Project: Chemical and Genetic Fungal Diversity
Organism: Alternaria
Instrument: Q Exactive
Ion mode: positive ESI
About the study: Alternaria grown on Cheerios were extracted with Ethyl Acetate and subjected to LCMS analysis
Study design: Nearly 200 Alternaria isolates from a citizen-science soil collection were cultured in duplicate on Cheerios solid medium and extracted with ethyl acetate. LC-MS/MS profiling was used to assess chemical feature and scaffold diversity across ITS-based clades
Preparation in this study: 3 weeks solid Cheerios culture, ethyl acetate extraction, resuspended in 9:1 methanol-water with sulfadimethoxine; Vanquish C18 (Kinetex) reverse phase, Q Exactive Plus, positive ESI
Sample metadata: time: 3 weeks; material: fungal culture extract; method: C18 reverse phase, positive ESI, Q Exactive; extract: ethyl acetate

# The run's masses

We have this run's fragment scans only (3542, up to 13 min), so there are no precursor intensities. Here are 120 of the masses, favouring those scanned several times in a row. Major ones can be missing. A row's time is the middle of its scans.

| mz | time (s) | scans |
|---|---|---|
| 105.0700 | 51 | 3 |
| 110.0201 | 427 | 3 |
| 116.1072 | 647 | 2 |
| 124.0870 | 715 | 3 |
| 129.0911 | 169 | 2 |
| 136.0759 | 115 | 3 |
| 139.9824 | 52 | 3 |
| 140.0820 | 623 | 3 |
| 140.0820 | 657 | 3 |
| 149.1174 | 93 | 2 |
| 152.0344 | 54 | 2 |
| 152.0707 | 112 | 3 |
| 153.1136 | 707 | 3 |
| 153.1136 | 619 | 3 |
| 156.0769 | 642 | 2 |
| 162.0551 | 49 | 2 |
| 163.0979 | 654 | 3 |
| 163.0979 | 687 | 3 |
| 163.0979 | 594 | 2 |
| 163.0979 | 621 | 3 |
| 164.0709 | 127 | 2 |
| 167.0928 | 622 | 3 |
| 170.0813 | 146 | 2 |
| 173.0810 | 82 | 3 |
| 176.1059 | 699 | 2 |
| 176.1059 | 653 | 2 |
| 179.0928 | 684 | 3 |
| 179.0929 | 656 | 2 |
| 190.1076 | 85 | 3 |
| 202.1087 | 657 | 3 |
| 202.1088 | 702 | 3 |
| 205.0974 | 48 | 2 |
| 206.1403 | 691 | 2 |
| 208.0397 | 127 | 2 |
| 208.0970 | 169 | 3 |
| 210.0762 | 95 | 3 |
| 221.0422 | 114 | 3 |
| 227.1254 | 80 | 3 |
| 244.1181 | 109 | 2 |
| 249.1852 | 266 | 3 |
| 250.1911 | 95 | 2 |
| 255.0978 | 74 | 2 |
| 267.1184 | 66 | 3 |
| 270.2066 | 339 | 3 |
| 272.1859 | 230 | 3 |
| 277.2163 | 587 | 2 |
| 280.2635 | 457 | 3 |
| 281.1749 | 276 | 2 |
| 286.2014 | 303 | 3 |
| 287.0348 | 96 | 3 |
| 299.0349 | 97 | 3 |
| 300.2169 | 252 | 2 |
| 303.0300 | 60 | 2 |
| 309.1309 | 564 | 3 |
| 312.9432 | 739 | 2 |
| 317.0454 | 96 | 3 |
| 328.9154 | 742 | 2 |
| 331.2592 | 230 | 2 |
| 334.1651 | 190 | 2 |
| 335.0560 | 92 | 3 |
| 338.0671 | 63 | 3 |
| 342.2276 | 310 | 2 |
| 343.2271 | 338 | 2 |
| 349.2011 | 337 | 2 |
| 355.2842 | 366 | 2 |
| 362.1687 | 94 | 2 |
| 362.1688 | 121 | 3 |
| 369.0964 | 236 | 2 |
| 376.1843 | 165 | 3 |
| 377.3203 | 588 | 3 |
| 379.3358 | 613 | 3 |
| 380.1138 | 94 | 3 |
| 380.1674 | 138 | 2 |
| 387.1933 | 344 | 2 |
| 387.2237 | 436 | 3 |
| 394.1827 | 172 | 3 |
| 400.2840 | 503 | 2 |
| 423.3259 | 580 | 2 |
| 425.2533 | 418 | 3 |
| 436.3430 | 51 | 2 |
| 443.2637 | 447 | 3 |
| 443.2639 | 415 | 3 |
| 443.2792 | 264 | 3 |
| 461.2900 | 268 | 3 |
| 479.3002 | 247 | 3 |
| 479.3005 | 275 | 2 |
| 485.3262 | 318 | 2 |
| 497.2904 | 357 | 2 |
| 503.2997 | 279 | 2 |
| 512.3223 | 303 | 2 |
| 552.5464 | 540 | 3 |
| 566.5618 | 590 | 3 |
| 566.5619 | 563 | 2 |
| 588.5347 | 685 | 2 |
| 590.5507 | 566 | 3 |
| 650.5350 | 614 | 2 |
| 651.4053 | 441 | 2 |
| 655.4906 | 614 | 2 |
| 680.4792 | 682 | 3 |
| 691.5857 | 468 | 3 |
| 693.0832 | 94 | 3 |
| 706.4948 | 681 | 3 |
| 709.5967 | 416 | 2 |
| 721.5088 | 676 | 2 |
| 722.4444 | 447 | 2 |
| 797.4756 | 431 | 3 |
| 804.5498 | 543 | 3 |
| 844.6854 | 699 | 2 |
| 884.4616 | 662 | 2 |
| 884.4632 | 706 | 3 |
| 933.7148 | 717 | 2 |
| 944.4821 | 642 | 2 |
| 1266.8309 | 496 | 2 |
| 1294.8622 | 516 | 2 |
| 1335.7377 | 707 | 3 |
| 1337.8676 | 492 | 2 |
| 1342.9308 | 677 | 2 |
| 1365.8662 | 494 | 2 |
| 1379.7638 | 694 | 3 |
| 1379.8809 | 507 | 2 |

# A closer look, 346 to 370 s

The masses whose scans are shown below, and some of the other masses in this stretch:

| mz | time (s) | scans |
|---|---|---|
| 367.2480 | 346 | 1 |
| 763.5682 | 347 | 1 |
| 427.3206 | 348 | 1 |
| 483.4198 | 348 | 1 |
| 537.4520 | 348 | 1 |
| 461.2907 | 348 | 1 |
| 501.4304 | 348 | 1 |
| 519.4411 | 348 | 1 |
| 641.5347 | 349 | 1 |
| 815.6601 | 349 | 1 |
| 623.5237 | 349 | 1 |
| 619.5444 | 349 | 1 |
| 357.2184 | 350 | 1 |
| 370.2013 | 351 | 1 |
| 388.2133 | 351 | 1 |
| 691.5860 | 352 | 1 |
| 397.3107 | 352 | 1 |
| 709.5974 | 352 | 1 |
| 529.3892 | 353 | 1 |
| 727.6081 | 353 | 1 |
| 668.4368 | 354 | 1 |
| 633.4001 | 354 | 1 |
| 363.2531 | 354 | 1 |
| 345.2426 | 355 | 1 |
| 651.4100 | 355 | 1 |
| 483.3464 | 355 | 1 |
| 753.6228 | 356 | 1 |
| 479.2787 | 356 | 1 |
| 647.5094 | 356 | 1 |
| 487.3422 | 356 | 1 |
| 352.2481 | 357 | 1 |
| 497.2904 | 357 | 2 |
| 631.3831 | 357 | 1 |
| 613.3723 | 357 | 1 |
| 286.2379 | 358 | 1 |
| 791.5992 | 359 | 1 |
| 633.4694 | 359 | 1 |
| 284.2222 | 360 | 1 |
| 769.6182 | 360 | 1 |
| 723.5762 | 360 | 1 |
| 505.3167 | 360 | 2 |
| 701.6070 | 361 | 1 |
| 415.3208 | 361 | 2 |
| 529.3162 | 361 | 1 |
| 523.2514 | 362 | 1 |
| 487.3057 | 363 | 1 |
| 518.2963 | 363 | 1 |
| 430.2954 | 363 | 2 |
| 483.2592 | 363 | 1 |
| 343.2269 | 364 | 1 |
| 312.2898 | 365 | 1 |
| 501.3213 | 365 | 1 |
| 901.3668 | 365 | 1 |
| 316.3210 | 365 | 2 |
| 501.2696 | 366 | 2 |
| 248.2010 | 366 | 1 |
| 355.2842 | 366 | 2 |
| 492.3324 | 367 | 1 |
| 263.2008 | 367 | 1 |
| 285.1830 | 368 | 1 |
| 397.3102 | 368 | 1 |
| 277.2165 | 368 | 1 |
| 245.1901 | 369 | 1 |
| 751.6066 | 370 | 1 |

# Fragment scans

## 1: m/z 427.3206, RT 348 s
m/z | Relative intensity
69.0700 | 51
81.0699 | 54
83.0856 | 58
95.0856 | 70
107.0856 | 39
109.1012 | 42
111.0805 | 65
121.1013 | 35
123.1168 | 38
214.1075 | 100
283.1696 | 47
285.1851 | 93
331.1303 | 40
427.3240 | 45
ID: Composition C28H43O3+; not identified further. Likely class: Steroids and steroid derivatives.
Fragment ions:
- 69.0700: C5H9+
- 81.0699: C6H9+
- 83.0856: C6H11+
- 95.0856: C7H11+
- 107.0856: C8H11+
- 109.1012: C8H13+
- 111.0805: C7H11O+
- 283.1696: C19H23O2+ (loss of C9H20O)
- 285.1851: C19H25O2+ (loss of C9H18O)
- 427.3240: C28H43O3+ precursor

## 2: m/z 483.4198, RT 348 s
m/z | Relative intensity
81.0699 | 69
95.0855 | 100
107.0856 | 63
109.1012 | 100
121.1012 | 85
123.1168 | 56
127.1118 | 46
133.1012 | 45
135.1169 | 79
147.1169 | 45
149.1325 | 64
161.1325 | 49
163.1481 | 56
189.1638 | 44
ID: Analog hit: Protopanaxadiol | CC(C)=CCCC(C)(O)C1CCC2(C)C1C(O)CC1C3(C)CCC(O)C(C)(C)C3CCC12C | [M+H-2H2O]+ | delta +58.0419 | +C3H6O. 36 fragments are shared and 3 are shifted. That gives C33H55O2+. The link is tentative.
Fragment ions:
- 81.0699: C6H9+
- 95.0855: C7H11+
- 107.0856: C8H11+
- 109.1012: C8H13+
- 127.1118: C8H15O+
- 133.1012: C10H13+
- 135.1169: C10H15+
- 147.1169: C11H15+
- 149.1325: C11H17+
- 161.1325: C12H17+
- 163.1481: C12H19+
- 189.1638: C14H21+

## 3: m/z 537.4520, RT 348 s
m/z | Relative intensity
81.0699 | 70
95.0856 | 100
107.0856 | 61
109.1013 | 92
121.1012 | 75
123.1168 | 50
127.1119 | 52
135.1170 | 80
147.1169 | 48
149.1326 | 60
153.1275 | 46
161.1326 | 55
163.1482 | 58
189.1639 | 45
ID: Best ion formula, uncertain: C33H61O5+. Another ion of the same compound would help confirm this.
Fragment ions:
- 81.0699: C6H9+
- 95.0856: C7H11+
- 107.0856: C8H11+
- 109.1013: C8H13+
- 127.1119: C8H15O+
- 135.1170: C10H15+
- 147.1169: C11H15+
- 149.1326: C11H17+
- 153.1275: C10H17O+
- 161.1326: C12H17+
- 163.1482: C12H19+
- 189.1639: C14H21+

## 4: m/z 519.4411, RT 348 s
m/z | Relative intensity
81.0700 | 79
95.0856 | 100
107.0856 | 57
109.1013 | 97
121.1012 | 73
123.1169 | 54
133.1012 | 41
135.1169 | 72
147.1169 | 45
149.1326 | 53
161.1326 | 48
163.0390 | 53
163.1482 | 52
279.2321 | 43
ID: Level 3: related to the [M+H]+ ion of Panaxadiol, CC1(C)CCCC(C)(C2CCC3(C)C2C(O)CC2C4(C)CCC(O)C(C)(C)C4CCC23C)O1, with +C3H6O (+58.0419 Da). 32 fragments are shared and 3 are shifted. Formula C33H58O4, [M+H]+. The link is tentative.
Fragment ions:
- 81.0700: C6H9+
- 95.0856: C7H11+
- 107.0856: C8H11+
- 109.1013: C8H13+
- 133.1012: C10H13+
- 135.1169: C10H15+
- 147.1169: C11H15+
- 149.1326: C11H17+
- 161.1326: C12H17+
- 163.1482: C12H19+

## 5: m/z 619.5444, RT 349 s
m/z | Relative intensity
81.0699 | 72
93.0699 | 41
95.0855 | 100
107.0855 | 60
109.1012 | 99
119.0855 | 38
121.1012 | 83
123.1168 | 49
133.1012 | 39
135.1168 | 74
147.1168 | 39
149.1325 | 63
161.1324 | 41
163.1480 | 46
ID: Level 4: C43H71O2+.
Fragment ions:
- 81.0699: C6H9+
- 93.0699: C7H9+
- 95.0855: C7H11+
- 107.0855: C8H11+
- 109.1012: C8H13+
- 119.0855: C9H11+
- 133.1012: C10H13+
- 135.1168: C10H15+
- 147.1168: C11H15+
- 149.1325: C11H17+
- 161.1324: C12H17+
- 163.1480: C12H19+

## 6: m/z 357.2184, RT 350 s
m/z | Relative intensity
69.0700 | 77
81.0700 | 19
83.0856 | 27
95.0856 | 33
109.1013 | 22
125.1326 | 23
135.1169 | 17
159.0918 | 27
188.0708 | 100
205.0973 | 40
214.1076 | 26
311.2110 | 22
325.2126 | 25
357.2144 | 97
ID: Small ions: 159.0918 C10H11N2+, 135.1169 C10H15+, 125.1326 C9H17+, 109.1013 C8H13+, 95.0856 C7H11+, 83.0856 C6H11+, 81.0700 C6H9+, 69.0700 C5H9+. Commonly read as 159.0918 (tryptophan immonium), though other structures fit. Tentative formulas, best first: C21H29N2O3+, score 0.46. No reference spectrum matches.

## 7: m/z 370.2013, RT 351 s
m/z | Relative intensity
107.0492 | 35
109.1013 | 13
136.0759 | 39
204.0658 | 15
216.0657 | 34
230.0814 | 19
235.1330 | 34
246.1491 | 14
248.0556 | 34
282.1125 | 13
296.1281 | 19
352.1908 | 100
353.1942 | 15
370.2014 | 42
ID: Composition C22H28NO4+; not identified further.
Fragment ions:
- 107.0492: C7H7O+
- 109.1013: C8H13+
- 136.0759: C8H10NO+
- 204.0658: C11H10NO3+ (loss of C11H18O)
- 216.0657: C12H10NO3+ (loss of C10H18O)
- 230.0814: C13H12NO3+ (loss of C9H16O)
- 235.1330: C14H19O3+ (loss of C8H9NO)
- 246.1491: C15H20NO2+ (loss of C7H8O2)
- 282.1125: C17H16NO3+ (loss of C5H12O)
- 296.1281: C18H18NO3+ (loss of C4H10O)
- 352.1908: C22H26NO3+ (loss of H2O)
- 370.2014: C22H28NO4+ precursor

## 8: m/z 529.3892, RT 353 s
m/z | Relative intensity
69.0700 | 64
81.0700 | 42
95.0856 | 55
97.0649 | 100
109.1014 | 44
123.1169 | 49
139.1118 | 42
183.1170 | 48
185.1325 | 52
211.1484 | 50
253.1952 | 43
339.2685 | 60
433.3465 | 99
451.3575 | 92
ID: Composition C33H53O5+; not identified further.
Fragment ions:
- 69.0700: C5H9+
- 81.0700: C6H9+
- 95.0856: C7H11+
- 97.0649: C6H9O+
- 109.1014: C8H13+
- 139.1118: C9H15O+
- 183.1170: C14H15+
- 185.1325: C14H17+
- 211.1484: C16H19+
- 253.1952: C19H25+
- 339.2685: C24H35O+ (loss of C9H18O4)
- 433.3465: C31H45O+
- 451.3575: C31H47O2+ (loss of C2H6O3)

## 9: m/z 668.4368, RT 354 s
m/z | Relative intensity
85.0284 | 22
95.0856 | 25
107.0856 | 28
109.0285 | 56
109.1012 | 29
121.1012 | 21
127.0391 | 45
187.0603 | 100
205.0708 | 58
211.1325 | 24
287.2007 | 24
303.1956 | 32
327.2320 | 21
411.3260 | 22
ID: Ion C36H62NO10+, likely [M+NH4]+ of C36H58O10; structure open.
Fragment ions:
- 85.0284: C4H5O2+
- 95.0856: C7H11+
- 107.0856: C8H11+
- 109.0285: C6H5O2+
- 109.1012: C8H13+
- 127.0391: C6H7O3+
- 187.0603: C8H11O5+
- 205.0708: C8H13O6+
- 211.1325: C12H19O3+
- 287.2007: C19H27O2+
- 303.1956: C19H27O3+
- 327.2320: C22H31O2+
- 411.3260: C28H43O2+

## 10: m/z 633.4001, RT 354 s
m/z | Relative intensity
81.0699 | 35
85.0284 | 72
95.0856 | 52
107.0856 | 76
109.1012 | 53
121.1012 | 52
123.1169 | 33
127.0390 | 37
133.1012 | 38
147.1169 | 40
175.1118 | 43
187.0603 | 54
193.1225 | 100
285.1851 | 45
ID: Appears at about the same time as scan 9, and together they fit one molecule, C36H58O10, as [M+NH4]+ there and [M+H-H2O]+ here. That would make the ion C36H57O9+.
Fragment ions:
- 81.0699: C6H9+
- 85.0284: C4H5O2+
- 95.0856: C7H11+
- 107.0856: C8H11+
- 109.1012: C8H13+
- 127.0390: C6H7O3+
- 133.1012: C10H13+
- 147.1169: C11H15+
- 175.1118: C12H15O+
- 187.0603: C8H11O5+
- 193.1225: C12H17O2+
- 285.1851: C19H25O2+

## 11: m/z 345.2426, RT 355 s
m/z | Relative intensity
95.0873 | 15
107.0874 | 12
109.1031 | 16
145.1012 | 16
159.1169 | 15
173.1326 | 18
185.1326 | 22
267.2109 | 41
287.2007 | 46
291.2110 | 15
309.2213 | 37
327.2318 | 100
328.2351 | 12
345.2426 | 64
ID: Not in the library, but it fragments like 9-acetyl-17-hydroxy-10,14-dimethyl-20-oxahexacyclo[11.9.0.0<2,10>.0<4,9>.0<14, 19>.0<19,21>]docosane (CC(=O)C12CCCCC1CC1C3CC4OC45CC(O)CCC5(C)C3CCC12C) offset by -42.0470 = -C3H6. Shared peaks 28, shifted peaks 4. Likely C22H32O3, observed as [M+H]+. The scaffold is a hypothesis.
Fragment ions:
- 145.1012: C11H13+
- 159.1169: C12H15+ (loss of C10H18O3)
- 173.1326: C13H17+ (loss of C9H16O3)
- 185.1326: C14H17+ (loss of C8H16O3)
- 267.2109: C20H27+ (loss of C2H6O3)
- 291.2110: C22H27+ (loss of 3 H2O)
- 309.2213: C22H29O+ (loss of 2 H2O)
- 327.2318: C22H31O2+ (loss of H2O)
- 345.2426: C22H33O3+ precursor

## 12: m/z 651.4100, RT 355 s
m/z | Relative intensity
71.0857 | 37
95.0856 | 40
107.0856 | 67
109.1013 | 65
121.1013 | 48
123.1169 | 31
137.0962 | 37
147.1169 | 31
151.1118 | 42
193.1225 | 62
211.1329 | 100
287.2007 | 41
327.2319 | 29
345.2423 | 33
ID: Comes out with scan 9, and the two masses fit one molecule, C36H58O10, as [M+NH4]+ there and [M+H]+ here. The ion is then C36H59O10+.
Fragment ions:
- 71.0857: C5H11+
- 95.0856: C7H11+
- 107.0856: C8H11+
- 109.1013: C8H13+
- 137.0962: C9H13O+
- 147.1169: C11H15+
- 151.1118: C10H15O+
- 193.1225: C12H17O2+
- 211.1329: C12H19O3+
- 287.2007: C19H27O2+
- 327.2319: C22H31O2+
- 345.2423: C22H33O3+

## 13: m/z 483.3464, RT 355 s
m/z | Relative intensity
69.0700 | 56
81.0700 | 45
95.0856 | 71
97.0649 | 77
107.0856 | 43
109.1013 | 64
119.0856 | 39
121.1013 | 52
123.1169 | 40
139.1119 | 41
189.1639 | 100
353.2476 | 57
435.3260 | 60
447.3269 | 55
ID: Composition C31H47O4+; not identified further.
Fragment ions:
- 69.0700: C5H9+
- 81.0700: C6H9+
- 95.0856: C7H11+
- 97.0649: C6H9O+
- 107.0856: C8H11+
- 109.1013: C8H13+
- 119.0856: C9H11+
- 139.1119: C9H15O+
- 189.1639: C14H21+
- 353.2476: C24H33O2+ (loss of C7H14O2)
- 435.3260: C30H43O2+ (loss of CH4O2)
- 447.3269: C31H43O2+ (loss of 2 H2O)

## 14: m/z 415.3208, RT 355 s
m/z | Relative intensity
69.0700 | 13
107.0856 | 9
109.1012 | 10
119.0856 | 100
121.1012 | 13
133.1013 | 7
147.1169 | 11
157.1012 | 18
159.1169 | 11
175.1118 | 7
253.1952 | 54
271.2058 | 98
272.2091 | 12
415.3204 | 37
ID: [M+H]+ of C27H42O3. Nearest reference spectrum diosgenin, CC1CCC2(OC1)OC1CC3C4CC=C5CC(O)CCC5(C)C4CCC3(C)C1C2C; the fit is partial, so an isomer is as likely. Compound class: Lipids and lipid-like molecules > Prenol lipids.
Fragment ions:
- 107.0856: C8H11+
- 109.1012: C8H13+
- 119.0856: C9H11+
- 133.1013: C10H13+
- 147.1169: C11H15+
- 157.1012: C12H13+
- 159.1169: C12H15+
- 175.1118: C12H15O+
- 253.1952: C19H25+ (loss of C8H18O3)
- 271.2058: C19H27O+ (loss of C8H16O2)
- 415.3204: C27H43O3+ precursor

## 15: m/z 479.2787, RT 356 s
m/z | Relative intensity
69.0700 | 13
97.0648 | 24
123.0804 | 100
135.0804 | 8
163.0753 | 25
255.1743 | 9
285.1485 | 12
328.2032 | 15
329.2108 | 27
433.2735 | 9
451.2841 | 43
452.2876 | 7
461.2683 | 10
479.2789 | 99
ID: Formula only (level 4): ion C30H39O5+; adduct uncertain.
Fragment ions:
- 69.0700: C5H9+
- 97.0648: C6H9O+
- 123.0804: C8H11O+
- 135.0804: C9H11O+
- 163.0753: C10H11O2+
- 255.1743: C18H23O+
- 285.1485: C18H21O3+ (loss of C12H18O2)
- 328.2032: C21H28O3+•
- 329.2108: C21H29O3+ (loss of C9H10O2)
- 433.2735: C29H37O3+ (loss of CH2O2)
- 451.2841: C29H39O4+ (loss of CO)
- 461.2683: C30H37O4+ (loss of H2O)
- 479.2789: C30H39O5+ precursor

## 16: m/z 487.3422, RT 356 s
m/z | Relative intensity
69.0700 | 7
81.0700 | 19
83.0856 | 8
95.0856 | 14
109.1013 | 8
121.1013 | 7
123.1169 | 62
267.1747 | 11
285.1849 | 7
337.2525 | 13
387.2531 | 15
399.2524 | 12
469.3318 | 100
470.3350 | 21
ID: Composition C30H47O5+; not identified further.
Fragment ions:
- 69.0700: C5H9+
- 81.0700: C6H9+
- 83.0856: C6H11+
- 95.0856: C7H11+
- 109.1013: C8H13+
- 267.1747: C19H23O+
- 285.1849: C19H25O2+
- 337.2525: C24H33O+ (loss of C6H14O4)
- 387.2531: C24H35O4+ (loss of C6H12O)
- 399.2524: C25H35O4+ (loss of C5H12O)
- 469.3318: C30H45O4+ (loss of H2O)

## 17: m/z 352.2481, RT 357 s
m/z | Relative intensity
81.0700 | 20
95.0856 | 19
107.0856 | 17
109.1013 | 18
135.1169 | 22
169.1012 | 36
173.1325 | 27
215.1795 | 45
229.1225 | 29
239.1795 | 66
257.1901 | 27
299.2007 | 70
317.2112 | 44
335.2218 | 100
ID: Ion C20H34NO4+, likely [M+NH4]+ of C20H30O4; structure open.
Fragment ions:
- 81.0700: C6H9+
- 95.0856: C7H11+
- 107.0856: C8H11+
- 109.1013: C8H13+
- 135.1169: C10H15+
- 169.1012: C13H13+
- 173.1325: C13H17+ (loss of C7H17NO4)
- 215.1795: C16H23+ (loss of C4H11NO4)
- 239.1795: C18H23+
- 257.1901: C18H25O+
- 299.2007: C20H27O2+ (loss of 2 H2O + NH3)
- 317.2112: C20H29O3+ (loss of H2O + NH3)
- 335.2218: C20H31O4+ (loss of NH3)

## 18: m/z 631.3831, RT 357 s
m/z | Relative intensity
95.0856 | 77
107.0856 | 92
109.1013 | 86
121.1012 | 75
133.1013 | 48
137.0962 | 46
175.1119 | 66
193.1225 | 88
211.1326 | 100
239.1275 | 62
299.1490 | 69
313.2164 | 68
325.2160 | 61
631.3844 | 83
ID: Best ion formula, uncertain: C36H55O9+.
Fragment ions:
- 95.0856: C7H11+
- 107.0856: C8H11+
- 109.1013: C8H13+
- 133.1013: C10H13+
- 137.0962: C9H13O+
- 175.1119: C12H15O+
- 193.1225: C12H17O2+
- 211.1326: C12H19O3+
- 239.1275: C13H19O4+
- 299.1490: C15H23O6+
- 313.2164: C21H29O2+
- 325.2160: C22H29O2+
- 631.3844: C36H55O9+ precursor

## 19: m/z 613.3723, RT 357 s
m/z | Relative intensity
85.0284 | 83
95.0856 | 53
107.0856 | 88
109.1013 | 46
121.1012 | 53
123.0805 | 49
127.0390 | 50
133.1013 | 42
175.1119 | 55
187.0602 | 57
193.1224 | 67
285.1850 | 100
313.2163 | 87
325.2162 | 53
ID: Small ions: 133.1013 C10H13+, 127.0390 C6H7O3+, 123.0805 C8H11O+, 109.1013 C8H13+, 107.0856 C8H11+, 95.0856 C7H11+, 85.0284 C4H5O2+. Tentative formulas, best first: C36H53O8+, score 0.29. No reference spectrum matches.

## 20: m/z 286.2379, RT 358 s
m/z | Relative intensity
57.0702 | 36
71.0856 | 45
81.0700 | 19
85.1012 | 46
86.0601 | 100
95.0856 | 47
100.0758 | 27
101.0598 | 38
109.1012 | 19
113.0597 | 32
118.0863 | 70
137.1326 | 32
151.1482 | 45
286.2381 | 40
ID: Ion C16H32NO3+, likely [M+H]+ of C16H31NO3; structure open.
Fragment ions:
- 57.0702: C4H9+
- 71.0856: C5H11+
- 81.0700: C6H9+
- 85.1012: C6H13+
- 86.0601: C4H8NO+
- 95.0856: C7H11+ (loss of C9H21NO3)
- 100.0758: C5H10NO+ (loss of C11H22O2)
- 101.0598: C5H9O2+ (loss of C11H23NO)
- 109.1012: C8H13+ (loss of C8H19NO3)
- 113.0597: C6H9O2+ (loss of C10H23NO)
- 118.0863: C5H12NO2+ (loss of C11H20O)
- 137.1326: C10H17+ (loss of C6H15NO3)
- 151.1482: C11H19+ (loss of C5H13NO3)
- 286.2381: C16H32NO3+ precursor

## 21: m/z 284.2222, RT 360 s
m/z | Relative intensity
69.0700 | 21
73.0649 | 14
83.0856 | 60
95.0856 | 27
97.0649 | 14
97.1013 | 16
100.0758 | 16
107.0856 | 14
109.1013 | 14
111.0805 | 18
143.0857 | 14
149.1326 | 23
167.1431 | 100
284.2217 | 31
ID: Composition C16H30NO3+; not identified further.
Fragment ions:
- 69.0700: C5H9+
- 73.0649: C4H9O+
- 83.0856: C6H11+
- 95.0856: C7H11+ (loss of C9H19NO3)
- 97.0649: C6H9O+ (loss of C10H21NO2)
- 97.1013: C7H13+ (loss of C9H17NO3)
- 100.0758: C5H10NO+ (loss of C11H20O2)
- 107.0856: C8H11+ (loss of C8H19NO3)
- 109.1013: C8H13+ (loss of C8H17NO3)
- 111.0805: C7H11O+ (loss of C9H19NO2)
- 143.0857: C11H11+
- 149.1326: C11H17+ (loss of C5H13NO3)
- 167.1431: C11H19O+ (loss of C5H11NO2)
- 284.2217: C16H30NO3+ precursor

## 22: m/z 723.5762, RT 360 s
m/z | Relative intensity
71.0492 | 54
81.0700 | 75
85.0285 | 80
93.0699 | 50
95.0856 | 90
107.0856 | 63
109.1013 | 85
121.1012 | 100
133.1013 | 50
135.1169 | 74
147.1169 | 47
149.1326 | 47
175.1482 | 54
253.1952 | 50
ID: Tentative formulas, best first: C43H79O8+, score 0.81. If right, neutral C43H78O8, [M+H]+. If C43H79O8+: assigned product ions: 253.1952 C19H25+, 175.1482 C13H19+, 149.1326 C11H17+, 147.1169 C11H15+, 135.1169 C10H15+, 133.1013 C10H13+, 109.1013 C8H13+, 107.0856 C8H11+, 95.0856 C7H11+, 93.0699 C7H9+, 85.0285 C4H5O2+, 81.0700 C6H9+, 71.0492 C4H7O+. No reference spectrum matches.

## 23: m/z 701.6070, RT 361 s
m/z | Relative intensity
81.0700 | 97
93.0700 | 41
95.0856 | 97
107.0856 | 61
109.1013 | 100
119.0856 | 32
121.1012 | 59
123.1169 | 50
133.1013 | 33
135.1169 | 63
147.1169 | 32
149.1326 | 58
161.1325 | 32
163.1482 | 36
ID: Tentative formulas, best first: C45H81O5+, score 0.81. If right, neutral C45H80O5, [M+H]+. If C45H81O5+: fragment formulas: 163.1482 C12H19+, 161.1325 C12H17+, 149.1326 C11H17+, 147.1169 C11H15+, 135.1169 C10H15+, 133.1013 C10H13+, 119.0856 C9H11+, 109.1013 C8H13+, 107.0856 C8H11+, 95.0856 C7H11+, 93.0700 C7H9+, 81.0700 C6H9+. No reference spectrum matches. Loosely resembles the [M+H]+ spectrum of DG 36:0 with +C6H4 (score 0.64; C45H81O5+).

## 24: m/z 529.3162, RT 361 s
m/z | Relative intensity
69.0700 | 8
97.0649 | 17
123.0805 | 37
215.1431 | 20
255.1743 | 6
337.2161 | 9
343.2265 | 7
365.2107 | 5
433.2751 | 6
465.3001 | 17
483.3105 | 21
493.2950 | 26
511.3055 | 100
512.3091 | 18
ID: Composition C31H45O7+; not identified further.
Fragment ions:
- 69.0700: C5H9+
- 97.0649: C6H9O+
- 123.0805: C8H11O+
- 215.1431: C15H19O+
- 255.1743: C18H23O+
- 337.2161: C23H29O2+ (loss of C8H16O5)
- 343.2265: C22H31O3+ (loss of C9H14O4)
- 365.2107: C24H29O3+ (loss of C7H16O4)
- 433.2751: C29H37O3+
- 465.3001: C30H41O4+ (loss of CH2O2 + H2O)
- 483.3105: C30H43O5+ (loss of CH2O2)
- 493.2950: C31H41O5+ (loss of 2 H2O)
- 511.3055: C31H43O6+ (loss of H2O)

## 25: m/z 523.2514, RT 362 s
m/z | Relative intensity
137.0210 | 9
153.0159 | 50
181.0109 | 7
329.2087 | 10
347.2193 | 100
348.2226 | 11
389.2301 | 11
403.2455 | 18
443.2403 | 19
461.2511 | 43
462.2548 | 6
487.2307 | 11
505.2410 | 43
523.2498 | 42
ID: Best ion formula, uncertain: C25H40NaO10+.
Fragment ions:
- 137.0210: C5H6NaO3+
- 153.0159: C5H6NaO4+
- 181.0109: C6H6NaO5+
- 329.2087: C19H30NaO3+ (loss of C6H10O7)
- 347.2193: C19H32NaO4+ (loss of C6H8O6)
- 389.2301: C21H34NaO5+ (loss of C4H6O5)
- 403.2455: C22H36NaO5+ (loss of C3H4O5)
- 443.2403: C24H36NaO6+ (loss of CH4O4)
- 461.2511: C24H38NaO7+ (loss of CH2O3)
- 505.2410: C25H38NaO9+ (loss of H2O)
- 523.2498: C25H40NaO10+ precursor

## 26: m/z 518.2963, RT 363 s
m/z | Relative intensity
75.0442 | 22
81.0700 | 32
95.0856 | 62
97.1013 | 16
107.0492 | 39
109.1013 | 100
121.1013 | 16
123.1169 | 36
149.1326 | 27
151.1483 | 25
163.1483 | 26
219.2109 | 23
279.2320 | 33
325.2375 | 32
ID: Ion C25H44NO10+, likely [M+NH4]+ of C25H40O10; structure open.
Fragment ions:
- 75.0442: C3H7O2+
- 81.0700: C6H9+
- 95.0856: C7H11+
- 97.1013: C7H13+
- 107.0492: C7H7O+
- 109.1013: C8H13+
- 149.1326: C11H17+
- 151.1483: C11H19+
- 163.1483: C12H19+
- 219.2109: C16H27+
- 279.2320: C18H31O2+
- 325.2375: C19H33O4+ (loss of C6H11NO6)

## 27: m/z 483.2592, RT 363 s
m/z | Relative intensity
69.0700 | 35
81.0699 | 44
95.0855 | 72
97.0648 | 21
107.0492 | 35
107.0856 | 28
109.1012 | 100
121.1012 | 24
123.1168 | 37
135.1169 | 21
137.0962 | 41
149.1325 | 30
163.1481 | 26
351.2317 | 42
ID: Elutes with scan 26, and the two masses fit one molecule, C25H40O10, as [M+NH4]+ there and [M+H-H2O]+ here. The ion is then C25H39O9+.
Fragment ions:
- 69.0700: C5H9+
- 81.0699: C6H9+
- 95.0855: C7H11+
- 97.0648: C6H9O+
- 107.0492: C7H7O+
- 107.0856: C8H11+
- 109.1012: C8H13+
- 135.1169: C10H15+
- 137.0962: C9H13O+
- 149.1325: C11H17+
- 163.1481: C12H19+
- 351.2317: C24H31O2+

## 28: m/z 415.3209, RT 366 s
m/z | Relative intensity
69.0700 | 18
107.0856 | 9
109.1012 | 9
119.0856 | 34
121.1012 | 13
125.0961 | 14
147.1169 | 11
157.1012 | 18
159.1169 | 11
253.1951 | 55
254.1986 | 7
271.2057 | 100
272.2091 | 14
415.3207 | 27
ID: [M+H]+ of C27H42O3. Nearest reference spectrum diosgenin, CC1CCC2(OC1)OC1CC3C4CC=C5CC(O)CCC5(C)C4CCC3(C)C1C2C; the fit is partial, so an isomer is as likely. (Prenol lipids).
Fragment ions:
- 107.0856: C8H11+
- 109.1012: C8H13+
- 119.0856: C9H11+
- 147.1169: C11H15+
- 157.1012: C12H13+
- 159.1169: C12H15+
- 253.1951: C19H25+ (loss of C8H18O3)
- 271.2057: C19H27O+ (loss of C8H16O2)
- 415.3207: C27H43O3+ precursor

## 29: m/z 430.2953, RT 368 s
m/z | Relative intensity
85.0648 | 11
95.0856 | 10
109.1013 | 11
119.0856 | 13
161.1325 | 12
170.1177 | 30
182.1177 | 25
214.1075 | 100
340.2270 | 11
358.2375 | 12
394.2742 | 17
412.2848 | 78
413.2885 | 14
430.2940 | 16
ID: Level 3: C26H39NO4 | [M+H]+ | CCC(C)c1c(O)c(C(=O)C2C3C(C)CC(C)CC3C=CC2C2(C)OC2C)c(O)n1C or isomer.
Fragment ions:
- 95.0856: C7H11+
- 109.1013: C8H13+
- 119.0856: C9H11+
- 161.1325: C12H17+
- 170.1177: C9H16NO2+
- 182.1177: C10H16NO2+
- 214.1075: C10H16NO4+
- 340.2270: C22H30NO2+ (loss of C4H10O2)
- 358.2375: C22H32NO3+ (loss of C4H8O)
- 394.2742: C26H36NO2+ (loss of 2 H2O)
- 412.2848: C26H38NO3+ (loss of H2O)
- 430.2940: C26H40NO4+ precursor

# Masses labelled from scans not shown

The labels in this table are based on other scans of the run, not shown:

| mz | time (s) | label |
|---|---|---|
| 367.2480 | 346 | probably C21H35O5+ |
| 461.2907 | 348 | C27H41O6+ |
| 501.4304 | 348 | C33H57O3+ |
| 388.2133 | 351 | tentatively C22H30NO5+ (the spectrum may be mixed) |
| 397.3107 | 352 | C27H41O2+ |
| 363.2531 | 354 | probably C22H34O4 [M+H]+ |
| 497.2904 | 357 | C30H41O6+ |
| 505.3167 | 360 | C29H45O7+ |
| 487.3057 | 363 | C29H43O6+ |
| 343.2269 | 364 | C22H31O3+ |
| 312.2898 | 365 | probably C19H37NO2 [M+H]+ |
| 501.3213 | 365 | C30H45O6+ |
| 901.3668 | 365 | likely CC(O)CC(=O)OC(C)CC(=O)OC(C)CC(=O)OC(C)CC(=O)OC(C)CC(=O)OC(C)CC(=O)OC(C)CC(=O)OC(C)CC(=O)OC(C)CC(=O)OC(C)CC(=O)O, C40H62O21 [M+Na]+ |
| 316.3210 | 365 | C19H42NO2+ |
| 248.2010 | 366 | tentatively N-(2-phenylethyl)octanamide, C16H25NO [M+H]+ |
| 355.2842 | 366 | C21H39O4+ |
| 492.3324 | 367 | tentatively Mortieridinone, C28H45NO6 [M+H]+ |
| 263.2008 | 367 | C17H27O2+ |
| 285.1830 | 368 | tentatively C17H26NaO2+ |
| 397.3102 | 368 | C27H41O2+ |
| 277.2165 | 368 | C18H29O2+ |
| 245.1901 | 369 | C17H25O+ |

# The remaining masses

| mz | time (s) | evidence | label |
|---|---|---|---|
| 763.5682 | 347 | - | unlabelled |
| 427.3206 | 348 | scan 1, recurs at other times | C28H43O3+ (perhaps background, or a peak's tail) |
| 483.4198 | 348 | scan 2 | C33H55O2+ |
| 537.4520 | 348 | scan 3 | tentatively C33H61O5+ |
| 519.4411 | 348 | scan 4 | probably C33H58O4 [M+H]+ |
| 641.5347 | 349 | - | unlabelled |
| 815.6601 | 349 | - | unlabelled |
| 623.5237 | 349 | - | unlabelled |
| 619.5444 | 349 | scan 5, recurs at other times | C43H71O2+ (perhaps background, or a peak's tail) |
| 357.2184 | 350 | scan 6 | unlabelled |
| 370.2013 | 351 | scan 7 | C22H28NO4+ |
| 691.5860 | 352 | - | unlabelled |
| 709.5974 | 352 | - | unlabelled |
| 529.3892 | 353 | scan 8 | C33H53O5+ |
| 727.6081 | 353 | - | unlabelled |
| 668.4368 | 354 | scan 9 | probably C36H58O10 [M+NH4]+ |
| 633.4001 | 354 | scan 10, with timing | probably [M+H-H2O]+ of the molecule that gives 668.4368 (C36H58O10) |
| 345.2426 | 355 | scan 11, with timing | probably [M+H-H2O]+ of the molecule that gives 363.2531 (C22H34O4) |
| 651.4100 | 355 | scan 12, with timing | probably [M+H]+ of the molecule that gives 668.4368 (C36H58O10) |
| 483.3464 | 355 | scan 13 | C31H47O4+ |
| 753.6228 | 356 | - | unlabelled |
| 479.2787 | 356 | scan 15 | C30H39O5+ |
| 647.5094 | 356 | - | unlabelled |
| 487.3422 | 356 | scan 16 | C30H47O5+ |
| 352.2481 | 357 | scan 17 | probably C20H30O4 [M+NH4]+ |
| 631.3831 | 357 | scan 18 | tentatively C36H55O9+ |
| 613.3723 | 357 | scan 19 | unlabelled |
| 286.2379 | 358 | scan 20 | probably C16H31NO3 [M+H]+ |
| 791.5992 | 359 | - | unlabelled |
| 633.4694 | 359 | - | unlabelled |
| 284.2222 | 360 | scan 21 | C16H30NO3+ |
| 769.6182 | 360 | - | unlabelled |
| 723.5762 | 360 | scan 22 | unlabelled |
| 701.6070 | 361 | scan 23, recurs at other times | unlabelled (perhaps background, or a peak's tail) |
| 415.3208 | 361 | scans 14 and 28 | tentatively diosgenin or an isomer, C27H42O3 [M+H]+ |
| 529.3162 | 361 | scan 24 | C31H45O7+ |
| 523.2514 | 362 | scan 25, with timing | probably [M+Na]+ of the molecule that gives 518.2963 (C25H40O10) |
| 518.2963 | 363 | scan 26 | probably C25H40O10 [M+NH4]+ |
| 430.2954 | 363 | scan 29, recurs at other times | tentatively CCC(C)c1c(O)c(C(=O)C2C3C(C)CC(C)CC3C=CC2C2(C)OC2C)c(O)n1C or an isomer, C26H39NO4 [M+H]+ (perhaps background, or a peak's tail) |
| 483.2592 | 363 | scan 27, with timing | probably [M+H-H2O]+ of the molecule that gives 518.2963 (C25H40O10) |
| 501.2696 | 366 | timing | probably [M+H]+ of the molecule that gives 518.2963 (C25H40O10) |
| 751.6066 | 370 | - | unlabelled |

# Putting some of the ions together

- At 354 s, 3 masses probably come from one molecule, C36H58O10: 668.4368 [M+NH4]+, 651.4100 [M+H]+ and 633.4001 [M+H-H2O]+.
- At 354 s, 2 masses probably come from one molecule, C22H34O4: 363.2531 [M+H]+ and 345.2426 [M+H-H2O]+.
- At 363 s, 4 masses probably come from one molecule, C25H40O10: 518.2963 [M+NH4]+, 501.2696 [M+H]+, 523.2514 [M+Na]+ and 483.2592 [M+H-H2O]+.